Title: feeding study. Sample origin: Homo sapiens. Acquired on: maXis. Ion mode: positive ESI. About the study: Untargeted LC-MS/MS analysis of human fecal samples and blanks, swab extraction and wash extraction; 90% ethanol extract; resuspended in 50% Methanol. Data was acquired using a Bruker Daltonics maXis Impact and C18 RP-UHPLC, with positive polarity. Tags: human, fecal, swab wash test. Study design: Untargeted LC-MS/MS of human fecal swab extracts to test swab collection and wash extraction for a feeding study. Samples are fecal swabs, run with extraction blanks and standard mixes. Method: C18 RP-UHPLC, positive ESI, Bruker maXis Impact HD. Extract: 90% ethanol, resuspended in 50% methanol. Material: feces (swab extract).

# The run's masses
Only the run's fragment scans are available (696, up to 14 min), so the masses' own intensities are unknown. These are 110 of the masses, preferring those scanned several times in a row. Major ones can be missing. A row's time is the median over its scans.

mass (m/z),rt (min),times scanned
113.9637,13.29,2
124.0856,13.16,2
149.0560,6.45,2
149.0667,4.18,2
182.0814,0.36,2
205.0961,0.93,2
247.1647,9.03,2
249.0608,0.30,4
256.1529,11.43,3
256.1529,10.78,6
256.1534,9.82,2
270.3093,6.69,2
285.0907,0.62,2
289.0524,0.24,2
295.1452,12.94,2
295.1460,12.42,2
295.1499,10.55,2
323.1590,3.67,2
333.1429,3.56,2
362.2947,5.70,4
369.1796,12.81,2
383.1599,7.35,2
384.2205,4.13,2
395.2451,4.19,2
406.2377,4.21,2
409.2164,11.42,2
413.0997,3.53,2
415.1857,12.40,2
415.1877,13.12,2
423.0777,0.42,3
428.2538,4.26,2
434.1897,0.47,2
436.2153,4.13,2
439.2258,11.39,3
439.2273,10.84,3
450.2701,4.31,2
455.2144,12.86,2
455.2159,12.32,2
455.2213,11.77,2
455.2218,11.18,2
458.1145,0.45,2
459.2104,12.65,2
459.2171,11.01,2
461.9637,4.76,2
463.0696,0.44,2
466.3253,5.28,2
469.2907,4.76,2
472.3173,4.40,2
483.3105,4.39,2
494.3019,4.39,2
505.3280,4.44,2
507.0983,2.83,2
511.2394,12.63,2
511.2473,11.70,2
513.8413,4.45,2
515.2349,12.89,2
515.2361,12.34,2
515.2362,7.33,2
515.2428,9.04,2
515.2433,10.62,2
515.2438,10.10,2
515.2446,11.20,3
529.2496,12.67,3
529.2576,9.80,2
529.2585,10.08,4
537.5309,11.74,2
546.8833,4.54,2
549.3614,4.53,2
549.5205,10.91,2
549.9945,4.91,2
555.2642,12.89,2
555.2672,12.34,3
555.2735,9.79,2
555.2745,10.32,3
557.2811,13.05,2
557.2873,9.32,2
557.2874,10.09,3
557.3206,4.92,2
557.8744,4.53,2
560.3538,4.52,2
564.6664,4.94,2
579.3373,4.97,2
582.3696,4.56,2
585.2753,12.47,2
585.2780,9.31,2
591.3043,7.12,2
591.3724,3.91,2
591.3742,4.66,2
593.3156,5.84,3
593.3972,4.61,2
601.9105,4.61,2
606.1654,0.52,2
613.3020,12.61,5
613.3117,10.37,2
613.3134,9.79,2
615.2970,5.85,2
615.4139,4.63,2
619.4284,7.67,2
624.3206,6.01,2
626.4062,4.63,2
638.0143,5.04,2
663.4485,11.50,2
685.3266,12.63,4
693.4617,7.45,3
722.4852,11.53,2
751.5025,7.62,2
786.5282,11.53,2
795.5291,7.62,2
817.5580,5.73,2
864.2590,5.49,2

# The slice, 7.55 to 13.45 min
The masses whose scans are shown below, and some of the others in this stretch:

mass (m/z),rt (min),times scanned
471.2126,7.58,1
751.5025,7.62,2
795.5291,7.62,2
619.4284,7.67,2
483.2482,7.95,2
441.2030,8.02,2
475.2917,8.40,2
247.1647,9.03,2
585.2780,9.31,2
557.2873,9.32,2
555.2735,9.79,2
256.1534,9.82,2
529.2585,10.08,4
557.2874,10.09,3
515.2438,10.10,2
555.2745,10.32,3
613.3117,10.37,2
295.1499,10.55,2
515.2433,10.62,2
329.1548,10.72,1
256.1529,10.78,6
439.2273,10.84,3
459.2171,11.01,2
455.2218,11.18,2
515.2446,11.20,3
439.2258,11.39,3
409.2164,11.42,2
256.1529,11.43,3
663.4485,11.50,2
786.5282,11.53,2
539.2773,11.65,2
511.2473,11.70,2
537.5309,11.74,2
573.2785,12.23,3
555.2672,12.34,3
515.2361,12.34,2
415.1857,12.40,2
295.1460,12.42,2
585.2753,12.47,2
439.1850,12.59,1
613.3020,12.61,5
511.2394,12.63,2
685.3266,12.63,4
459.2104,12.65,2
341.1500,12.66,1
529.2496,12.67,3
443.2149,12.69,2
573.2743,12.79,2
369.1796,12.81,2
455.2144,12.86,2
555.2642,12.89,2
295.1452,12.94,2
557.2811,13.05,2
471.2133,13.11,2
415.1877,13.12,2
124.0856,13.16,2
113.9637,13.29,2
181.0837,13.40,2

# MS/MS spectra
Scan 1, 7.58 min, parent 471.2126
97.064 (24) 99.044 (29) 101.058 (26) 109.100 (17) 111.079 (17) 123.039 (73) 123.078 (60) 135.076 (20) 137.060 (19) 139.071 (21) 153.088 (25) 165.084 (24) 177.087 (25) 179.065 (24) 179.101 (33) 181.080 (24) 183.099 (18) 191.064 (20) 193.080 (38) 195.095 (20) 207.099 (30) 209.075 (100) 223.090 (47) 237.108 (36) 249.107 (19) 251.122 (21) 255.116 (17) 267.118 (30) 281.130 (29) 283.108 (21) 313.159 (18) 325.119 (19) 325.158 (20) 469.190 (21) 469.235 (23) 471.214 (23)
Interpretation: Mass differences fit C6H10O4 to 325.158.

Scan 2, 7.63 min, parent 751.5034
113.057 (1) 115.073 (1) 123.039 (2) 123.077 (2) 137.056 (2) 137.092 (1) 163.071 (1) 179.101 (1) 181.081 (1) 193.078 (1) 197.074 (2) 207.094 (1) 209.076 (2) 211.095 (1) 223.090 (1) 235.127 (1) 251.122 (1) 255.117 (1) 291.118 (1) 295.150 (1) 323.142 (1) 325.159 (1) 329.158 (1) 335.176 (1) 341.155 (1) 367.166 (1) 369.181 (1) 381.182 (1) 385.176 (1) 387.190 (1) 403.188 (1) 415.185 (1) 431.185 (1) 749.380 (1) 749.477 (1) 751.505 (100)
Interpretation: Formula candidates: C41H72N2O8P+, score 0.08.

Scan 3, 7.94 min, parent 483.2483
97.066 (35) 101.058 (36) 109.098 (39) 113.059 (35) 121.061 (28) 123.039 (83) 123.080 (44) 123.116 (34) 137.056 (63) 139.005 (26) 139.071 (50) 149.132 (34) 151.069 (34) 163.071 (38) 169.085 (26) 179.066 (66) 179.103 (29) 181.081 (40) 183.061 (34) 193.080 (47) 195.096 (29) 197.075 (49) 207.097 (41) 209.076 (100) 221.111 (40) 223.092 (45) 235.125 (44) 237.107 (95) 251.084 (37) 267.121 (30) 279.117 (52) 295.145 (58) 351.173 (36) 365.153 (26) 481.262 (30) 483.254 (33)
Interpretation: By mass alone: 97.066 C6H9O+. Formula candidates: C27H35N2O6+, score 0.10.

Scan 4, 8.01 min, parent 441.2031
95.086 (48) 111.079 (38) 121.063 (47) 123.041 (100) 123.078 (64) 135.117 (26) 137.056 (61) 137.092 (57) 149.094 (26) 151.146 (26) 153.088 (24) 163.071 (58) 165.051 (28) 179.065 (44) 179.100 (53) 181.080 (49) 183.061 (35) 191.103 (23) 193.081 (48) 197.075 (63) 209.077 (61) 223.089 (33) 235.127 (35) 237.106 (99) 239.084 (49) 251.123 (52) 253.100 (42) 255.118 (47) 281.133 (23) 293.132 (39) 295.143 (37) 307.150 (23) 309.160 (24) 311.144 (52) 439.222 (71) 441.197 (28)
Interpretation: Mass differences fit C5H8O4 to 309.160, C6H10O4 to 295.143. By mass alone: 95.086 C7H11+.

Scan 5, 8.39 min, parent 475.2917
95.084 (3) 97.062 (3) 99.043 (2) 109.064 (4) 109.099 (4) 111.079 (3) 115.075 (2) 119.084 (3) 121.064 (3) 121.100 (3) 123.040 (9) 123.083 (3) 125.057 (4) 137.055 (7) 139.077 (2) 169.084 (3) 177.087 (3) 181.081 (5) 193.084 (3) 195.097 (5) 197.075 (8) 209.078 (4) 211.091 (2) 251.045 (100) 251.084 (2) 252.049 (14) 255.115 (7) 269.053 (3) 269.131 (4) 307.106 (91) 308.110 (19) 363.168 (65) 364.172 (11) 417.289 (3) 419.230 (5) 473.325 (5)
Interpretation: Tentatively bis(2,4-ditert-butylphenyl) hydrogen phosphate, CC(C)(C)c1ccc(OP(=O)(O)Oc2ccc(C(C)(C)C)cc2C(C)(C)C)c(C(C)(C)C)c1 (C28H43O4P, [M+H]+). Confidence 0.53. Class: Organic phosphoric acids and derivatives.
Ranked candidates for C28H43O4P [M+H]+: bis(2,4-ditert-butylphenyl) hydrogen phosphate, CC(C)(C)c1ccc(OP(=O)(O)Oc2ccc(C(C)(C)C)cc2C(C)(C)C)c(C(C)(C)C)c1 (0.53); none of these (0.47)
Annotated peaks: 109.064 = C7H9O+; 251.045 = C12H12O4P+; 307.106 = C16H20O4P+ loss of C12H24; 363.168 = C20H28O4P+ loss of C8H16; 419.230 = C24H36O4P+ loss of C4H8

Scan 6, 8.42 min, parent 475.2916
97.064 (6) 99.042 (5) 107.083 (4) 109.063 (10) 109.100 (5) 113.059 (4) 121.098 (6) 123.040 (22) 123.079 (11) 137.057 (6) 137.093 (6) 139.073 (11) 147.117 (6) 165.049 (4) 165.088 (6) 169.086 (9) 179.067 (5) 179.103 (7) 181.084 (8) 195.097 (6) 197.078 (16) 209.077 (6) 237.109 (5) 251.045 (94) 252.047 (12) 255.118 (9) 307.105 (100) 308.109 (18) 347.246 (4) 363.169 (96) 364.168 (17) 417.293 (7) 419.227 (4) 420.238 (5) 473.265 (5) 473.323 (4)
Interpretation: Tentative composition C28H44O4P+. This scan alone may not settle the call.

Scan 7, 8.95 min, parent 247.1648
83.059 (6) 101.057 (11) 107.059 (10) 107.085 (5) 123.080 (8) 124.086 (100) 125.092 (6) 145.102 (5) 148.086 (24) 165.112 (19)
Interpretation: Tentative composition C12H19N6+. Confidence 0.74.
Annotated peaks: 83.059 = C4H7N2+ loss of C8H12N4; 107.085 = C8H11+ loss of C4H8N6; 124.086 = C6H10N3+ loss of C6H9N3; 148.086 = C8H10N3+ loss of C4H9N3; 165.112 = C8H13N4+ loss of C4H6N2

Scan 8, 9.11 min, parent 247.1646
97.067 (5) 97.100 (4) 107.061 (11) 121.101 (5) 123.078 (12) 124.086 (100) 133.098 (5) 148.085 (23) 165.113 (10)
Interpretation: Tentative composition C12H19N6+. Confidence 0.74.
Annotated peaks: 97.100 = C7H13+ loss of C5H6N6; 107.061 = C6H7N2+ loss of C6H12N4; 124.086 = C6H10N3+ loss of C6H9N3; 165.113 = C8H13N4+ loss of C4H6N2

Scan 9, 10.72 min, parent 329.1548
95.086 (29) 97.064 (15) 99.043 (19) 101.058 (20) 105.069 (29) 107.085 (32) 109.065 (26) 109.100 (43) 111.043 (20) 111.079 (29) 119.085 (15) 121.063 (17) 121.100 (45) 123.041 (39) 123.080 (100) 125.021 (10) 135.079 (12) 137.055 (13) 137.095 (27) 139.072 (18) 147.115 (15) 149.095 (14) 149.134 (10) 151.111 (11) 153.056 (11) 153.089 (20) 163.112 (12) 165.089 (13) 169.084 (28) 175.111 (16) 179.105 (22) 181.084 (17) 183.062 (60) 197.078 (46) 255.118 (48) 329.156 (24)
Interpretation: By mass alone: 149.134 C11H17+.

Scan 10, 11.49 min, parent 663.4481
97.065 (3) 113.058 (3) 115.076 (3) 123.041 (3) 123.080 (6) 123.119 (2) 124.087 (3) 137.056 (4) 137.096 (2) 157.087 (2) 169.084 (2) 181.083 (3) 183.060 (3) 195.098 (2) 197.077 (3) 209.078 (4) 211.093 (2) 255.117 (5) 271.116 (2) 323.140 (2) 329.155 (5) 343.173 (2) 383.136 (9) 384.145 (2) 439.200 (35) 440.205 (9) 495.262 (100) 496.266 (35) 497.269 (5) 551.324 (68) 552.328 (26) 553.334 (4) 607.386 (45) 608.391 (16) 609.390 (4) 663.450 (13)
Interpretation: The ion is C42H64O4P+. Confidence 0.95. Class: Organic phosphoric acids and derivatives.
Annotated peaks: 255.117 = C20H15+; 439.200 = C26H32O4P+; 495.262 = C30H40O4P+ loss of C12H24; 551.324 = C34H48O4P+ loss of C8H16; 607.386 = C38H56O4P+ loss of C4H8; 663.450 = C42H64O4P+ precursor

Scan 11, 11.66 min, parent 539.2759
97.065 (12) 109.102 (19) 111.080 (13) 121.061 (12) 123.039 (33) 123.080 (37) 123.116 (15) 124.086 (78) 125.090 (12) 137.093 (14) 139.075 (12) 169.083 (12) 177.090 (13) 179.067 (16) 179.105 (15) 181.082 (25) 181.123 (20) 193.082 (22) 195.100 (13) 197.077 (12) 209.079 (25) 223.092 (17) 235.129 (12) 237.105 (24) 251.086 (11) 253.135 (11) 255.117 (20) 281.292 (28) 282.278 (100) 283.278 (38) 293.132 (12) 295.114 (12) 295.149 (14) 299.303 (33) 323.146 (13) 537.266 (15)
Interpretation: By mass alone: 109.102 C8H13+.

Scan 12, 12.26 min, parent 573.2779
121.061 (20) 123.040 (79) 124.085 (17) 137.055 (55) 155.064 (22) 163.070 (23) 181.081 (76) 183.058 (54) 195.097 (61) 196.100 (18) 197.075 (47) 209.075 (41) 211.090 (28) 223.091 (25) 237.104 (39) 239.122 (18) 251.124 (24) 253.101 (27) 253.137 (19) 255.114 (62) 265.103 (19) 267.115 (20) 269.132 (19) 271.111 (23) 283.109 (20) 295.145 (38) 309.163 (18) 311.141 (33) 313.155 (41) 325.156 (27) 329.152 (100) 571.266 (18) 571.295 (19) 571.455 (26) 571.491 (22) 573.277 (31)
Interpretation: Best formula C34H37FN2O5 as [M+H]+; not identified further.
Annotated peaks: 121.061 = C3H9N2O3+; 137.055 = C3H9N2O4+; 163.070 = C5H11N2O4+; 181.081 = C5H13N2O5+; 183.058 = C8H8FN2O2+; 195.097 = C6H15N2O5+; 197.075 = C14H10F+; 209.075 = C15H10F+; 211.090 = C15H12F+; 223.091 = C16H12F+; 239.122 = C17H16F+; 251.124 = C18H16F+; 573.277 = C34H38FN2O5+ precursor

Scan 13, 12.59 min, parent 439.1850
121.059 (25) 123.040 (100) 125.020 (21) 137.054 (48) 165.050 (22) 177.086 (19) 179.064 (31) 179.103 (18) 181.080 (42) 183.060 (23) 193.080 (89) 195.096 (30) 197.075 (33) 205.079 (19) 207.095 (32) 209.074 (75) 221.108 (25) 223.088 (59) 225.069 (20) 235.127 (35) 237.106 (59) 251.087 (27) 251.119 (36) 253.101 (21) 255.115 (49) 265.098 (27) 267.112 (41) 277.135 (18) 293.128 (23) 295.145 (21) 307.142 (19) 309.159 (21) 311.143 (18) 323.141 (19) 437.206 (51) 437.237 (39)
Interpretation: Mass differences fit C5H8O4 to 307.142, C6H10O4 to 293.128, C6H10O5 to 277.135.

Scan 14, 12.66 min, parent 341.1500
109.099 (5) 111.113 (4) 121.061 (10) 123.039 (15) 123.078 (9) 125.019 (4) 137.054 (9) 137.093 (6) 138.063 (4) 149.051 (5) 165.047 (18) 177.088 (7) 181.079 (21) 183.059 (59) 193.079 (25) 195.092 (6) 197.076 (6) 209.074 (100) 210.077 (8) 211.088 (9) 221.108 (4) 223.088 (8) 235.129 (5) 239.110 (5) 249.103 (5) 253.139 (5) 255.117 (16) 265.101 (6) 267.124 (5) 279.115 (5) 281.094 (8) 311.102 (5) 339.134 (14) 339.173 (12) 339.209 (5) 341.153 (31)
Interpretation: Formula candidates: C16H25N2O4S+, score 0.12.

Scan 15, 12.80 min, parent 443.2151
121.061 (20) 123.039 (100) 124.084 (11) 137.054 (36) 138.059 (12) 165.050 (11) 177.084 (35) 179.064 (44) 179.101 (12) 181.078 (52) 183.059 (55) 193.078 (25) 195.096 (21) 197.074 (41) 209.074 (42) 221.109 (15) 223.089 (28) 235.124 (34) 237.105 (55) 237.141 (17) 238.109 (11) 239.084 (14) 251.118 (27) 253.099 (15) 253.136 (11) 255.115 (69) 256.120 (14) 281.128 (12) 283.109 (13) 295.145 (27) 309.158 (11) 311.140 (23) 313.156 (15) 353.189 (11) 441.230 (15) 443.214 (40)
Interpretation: Tentative composition C24H31N2O6+. This spectrum alone may not be enough to confirm it. Confidence 0.69.
Annotated peaks: 121.061 = C3H9N2O3+; 137.054 = C3H9N2O4+; 165.050 = C4H9N2O5+; 179.101 = C6H15N2O4+; 193.078 = C13H9N2+; 195.096 = C6H15N2O5+; 221.109 = C15H13N2+; 223.089 = C14H11N2O+; 235.124 = C16H15N2+; 239.084 = C19H11+; 251.118 = C16H15N2O+ loss of C8H16O5; 253.099 = C15H13N2O2+ loss of C9H18O4; 253.136 = C16H17N2O+ loss of C8H14O5; 255.115 = C15H15N2O2+ loss of C9H16O4; 281.128 = C17H17N2O2+ loss of C7H14O4; 295.145 = C18H19N2O2+ loss of C6H12O4; 309.158 = C19H21N2O2+ loss of C5H10O4; 353.189 = C21H25N2O3+ loss of C3H6O3; 443.214 = C24H31N2O6+ precursor

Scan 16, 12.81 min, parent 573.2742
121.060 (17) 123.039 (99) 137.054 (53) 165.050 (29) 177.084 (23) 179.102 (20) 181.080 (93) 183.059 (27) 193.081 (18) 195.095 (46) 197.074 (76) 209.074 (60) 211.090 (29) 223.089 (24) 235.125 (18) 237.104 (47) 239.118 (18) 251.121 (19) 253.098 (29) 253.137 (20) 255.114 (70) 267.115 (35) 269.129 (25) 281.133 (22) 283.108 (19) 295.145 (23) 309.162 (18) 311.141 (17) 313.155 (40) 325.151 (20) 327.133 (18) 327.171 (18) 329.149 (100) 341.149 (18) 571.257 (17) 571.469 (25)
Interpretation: Best formula C34H37FN2O5 as [M+H]+; not identified further.
Annotated peaks: 121.060 = C3H9N2O3+; 137.054 = C3H9N2O4+; 165.050 = C4H9N2O5+; 177.084 = C10H10FN2+; 179.102 = C6H15N2O4+; 181.080 = C5H13N2O5+; 183.059 = C13H8F+; 193.081 = C6H13N2O5+; 195.095 = C10H12FN2O+; 197.074 = C14H10F+; 209.074 = C10H10FN2O2+; 223.089 = C11H12FN2O2+

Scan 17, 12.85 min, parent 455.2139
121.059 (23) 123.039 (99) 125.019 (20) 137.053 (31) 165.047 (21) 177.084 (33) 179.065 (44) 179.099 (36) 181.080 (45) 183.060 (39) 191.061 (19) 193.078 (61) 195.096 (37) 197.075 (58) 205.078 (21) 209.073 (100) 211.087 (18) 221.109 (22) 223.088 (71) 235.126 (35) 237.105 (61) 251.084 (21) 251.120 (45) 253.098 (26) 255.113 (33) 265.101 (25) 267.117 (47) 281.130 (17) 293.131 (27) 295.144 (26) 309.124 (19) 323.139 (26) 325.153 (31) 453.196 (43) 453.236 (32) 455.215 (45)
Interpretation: Tentative composition C20H31N4O8+. This spectrum alone may not be enough to confirm it. Confidence 0.60.
Annotated peaks: 121.059 = C3H9N2O3+; 179.065 = C5H11N2O5+; 183.060 = C4H11N2O6+; 191.061 = C13H7N2+; 195.096 = C6H15N2O5+; 197.075 = C5H13N2O6+; 205.078 = C14H9N2+; 209.073 = C13H9N2O+; 211.087 = C13H11N2O+; 221.109 = C15H13N2+; 223.088 = C14H11N2O+; 265.101 = C9H17N2O7+ loss of C11H14N2O; 267.117 = C9H19N2O7+ loss of C11H12N2O; 281.130 = C17H17N2O2+; 293.131 = C18H17N2O2+; 295.144 = C18H19N2O2+; 309.124 = C18H17N2O3+; 323.139 = C19H19N2O3+; 455.215 = C20H31N4O8+ precursor

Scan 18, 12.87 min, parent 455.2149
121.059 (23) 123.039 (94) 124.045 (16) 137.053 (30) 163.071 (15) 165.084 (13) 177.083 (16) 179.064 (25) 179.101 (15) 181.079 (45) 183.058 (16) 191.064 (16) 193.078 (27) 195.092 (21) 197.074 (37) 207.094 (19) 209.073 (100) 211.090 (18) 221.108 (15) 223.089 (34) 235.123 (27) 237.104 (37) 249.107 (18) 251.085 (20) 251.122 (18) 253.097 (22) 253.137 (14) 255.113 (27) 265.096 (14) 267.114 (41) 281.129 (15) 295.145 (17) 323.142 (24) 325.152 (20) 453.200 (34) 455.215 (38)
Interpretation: Tentative composition C20H31N4O8+. This spectrum alone may not be enough to confirm it.

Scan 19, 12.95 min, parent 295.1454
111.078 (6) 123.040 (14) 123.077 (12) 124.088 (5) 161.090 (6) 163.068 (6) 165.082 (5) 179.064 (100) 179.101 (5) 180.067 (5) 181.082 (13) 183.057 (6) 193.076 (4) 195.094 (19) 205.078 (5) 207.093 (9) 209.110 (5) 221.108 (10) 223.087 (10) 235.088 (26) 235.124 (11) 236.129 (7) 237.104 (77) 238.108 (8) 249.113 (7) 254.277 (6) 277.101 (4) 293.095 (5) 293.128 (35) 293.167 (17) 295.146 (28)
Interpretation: Mass differences fit C2H4O2 to 235.124. Formula candidates: C17H24ClO2+, score 0.17.

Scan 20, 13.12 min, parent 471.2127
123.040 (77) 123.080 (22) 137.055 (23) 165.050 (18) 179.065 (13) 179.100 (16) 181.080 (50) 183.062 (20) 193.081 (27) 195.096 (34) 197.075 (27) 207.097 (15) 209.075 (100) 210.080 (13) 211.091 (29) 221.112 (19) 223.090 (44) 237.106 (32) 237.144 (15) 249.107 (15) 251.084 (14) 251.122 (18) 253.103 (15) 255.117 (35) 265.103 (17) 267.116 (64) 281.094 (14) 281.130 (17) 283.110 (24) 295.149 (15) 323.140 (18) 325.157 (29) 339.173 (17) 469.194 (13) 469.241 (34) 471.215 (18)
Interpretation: Mass differences fit C5H8O4 to 339.173, C6H10O4 to 325.157.

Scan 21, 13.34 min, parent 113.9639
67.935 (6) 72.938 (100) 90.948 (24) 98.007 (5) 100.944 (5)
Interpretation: Probably not a sample metabolite as such: iron adduct ion, FeC2H4NO+. Confidence 0.97.

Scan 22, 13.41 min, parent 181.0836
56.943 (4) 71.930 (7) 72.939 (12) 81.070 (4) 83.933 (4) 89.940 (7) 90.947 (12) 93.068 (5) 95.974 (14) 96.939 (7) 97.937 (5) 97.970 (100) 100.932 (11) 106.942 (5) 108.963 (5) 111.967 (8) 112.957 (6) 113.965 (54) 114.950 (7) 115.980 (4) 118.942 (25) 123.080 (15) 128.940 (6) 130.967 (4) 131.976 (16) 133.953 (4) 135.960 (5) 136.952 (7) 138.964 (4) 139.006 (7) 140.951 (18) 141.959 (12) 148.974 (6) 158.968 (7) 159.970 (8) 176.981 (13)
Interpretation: Likely inorganic or metal-containing ion. Confidence 0.80.

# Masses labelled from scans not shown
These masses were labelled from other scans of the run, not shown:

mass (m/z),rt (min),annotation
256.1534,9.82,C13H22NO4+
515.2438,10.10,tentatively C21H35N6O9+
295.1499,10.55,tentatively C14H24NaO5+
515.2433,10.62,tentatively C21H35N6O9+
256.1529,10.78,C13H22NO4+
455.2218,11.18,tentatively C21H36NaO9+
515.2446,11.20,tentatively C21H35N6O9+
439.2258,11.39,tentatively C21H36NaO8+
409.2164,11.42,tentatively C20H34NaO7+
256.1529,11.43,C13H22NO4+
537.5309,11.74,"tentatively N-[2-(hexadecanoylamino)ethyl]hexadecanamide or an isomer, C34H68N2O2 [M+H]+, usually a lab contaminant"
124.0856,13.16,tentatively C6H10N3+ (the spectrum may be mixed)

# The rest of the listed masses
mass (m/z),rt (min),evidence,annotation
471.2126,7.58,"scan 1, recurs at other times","unknown (perhaps background, or a peak's tail)"
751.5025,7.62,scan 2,unknown
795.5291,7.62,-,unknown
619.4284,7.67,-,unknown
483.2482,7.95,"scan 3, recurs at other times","unknown (perhaps background, or a peak's tail)"
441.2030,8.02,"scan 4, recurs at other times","unknown (perhaps background, or a peak's tail)"
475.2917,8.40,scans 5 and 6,"tentatively bis(2,4-ditert-butylphenyl) hydrogen phosphate, C28H43O4P [M+H]+, usually a lab contaminant"
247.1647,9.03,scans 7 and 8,tentatively C12H19N6+
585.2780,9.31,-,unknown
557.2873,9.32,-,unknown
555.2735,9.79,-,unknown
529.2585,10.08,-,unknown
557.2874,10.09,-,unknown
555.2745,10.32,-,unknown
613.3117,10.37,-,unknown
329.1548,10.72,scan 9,unknown
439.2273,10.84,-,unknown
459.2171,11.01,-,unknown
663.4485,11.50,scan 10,C42H64O4P+
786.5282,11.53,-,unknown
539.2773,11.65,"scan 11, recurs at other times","unknown (perhaps background, or a peak's tail)"
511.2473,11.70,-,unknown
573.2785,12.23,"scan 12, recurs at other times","probably C34H37FN2O5 [M+H]+ (perhaps background, or a peak's tail)"
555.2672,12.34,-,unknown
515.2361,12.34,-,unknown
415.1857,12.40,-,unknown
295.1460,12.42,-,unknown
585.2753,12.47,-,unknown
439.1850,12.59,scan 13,unknown
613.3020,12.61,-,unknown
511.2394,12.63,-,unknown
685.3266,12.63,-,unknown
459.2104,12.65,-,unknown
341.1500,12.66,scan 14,unknown
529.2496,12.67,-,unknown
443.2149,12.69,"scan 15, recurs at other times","tentatively C24H31N2O6+ (perhaps background, or a peak's tail)"
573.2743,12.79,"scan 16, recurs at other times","probably C34H37FN2O5 [M+H]+ (perhaps background, or a peak's tail)"
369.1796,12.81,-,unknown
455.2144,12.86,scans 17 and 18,tentatively C20H31N4O8+
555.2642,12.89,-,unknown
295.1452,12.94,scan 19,unknown
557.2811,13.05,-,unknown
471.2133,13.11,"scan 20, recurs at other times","unknown (perhaps background, or a peak's tail)"
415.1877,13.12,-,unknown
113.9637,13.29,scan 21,probably an iron adduct ion
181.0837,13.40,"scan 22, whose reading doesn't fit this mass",unknown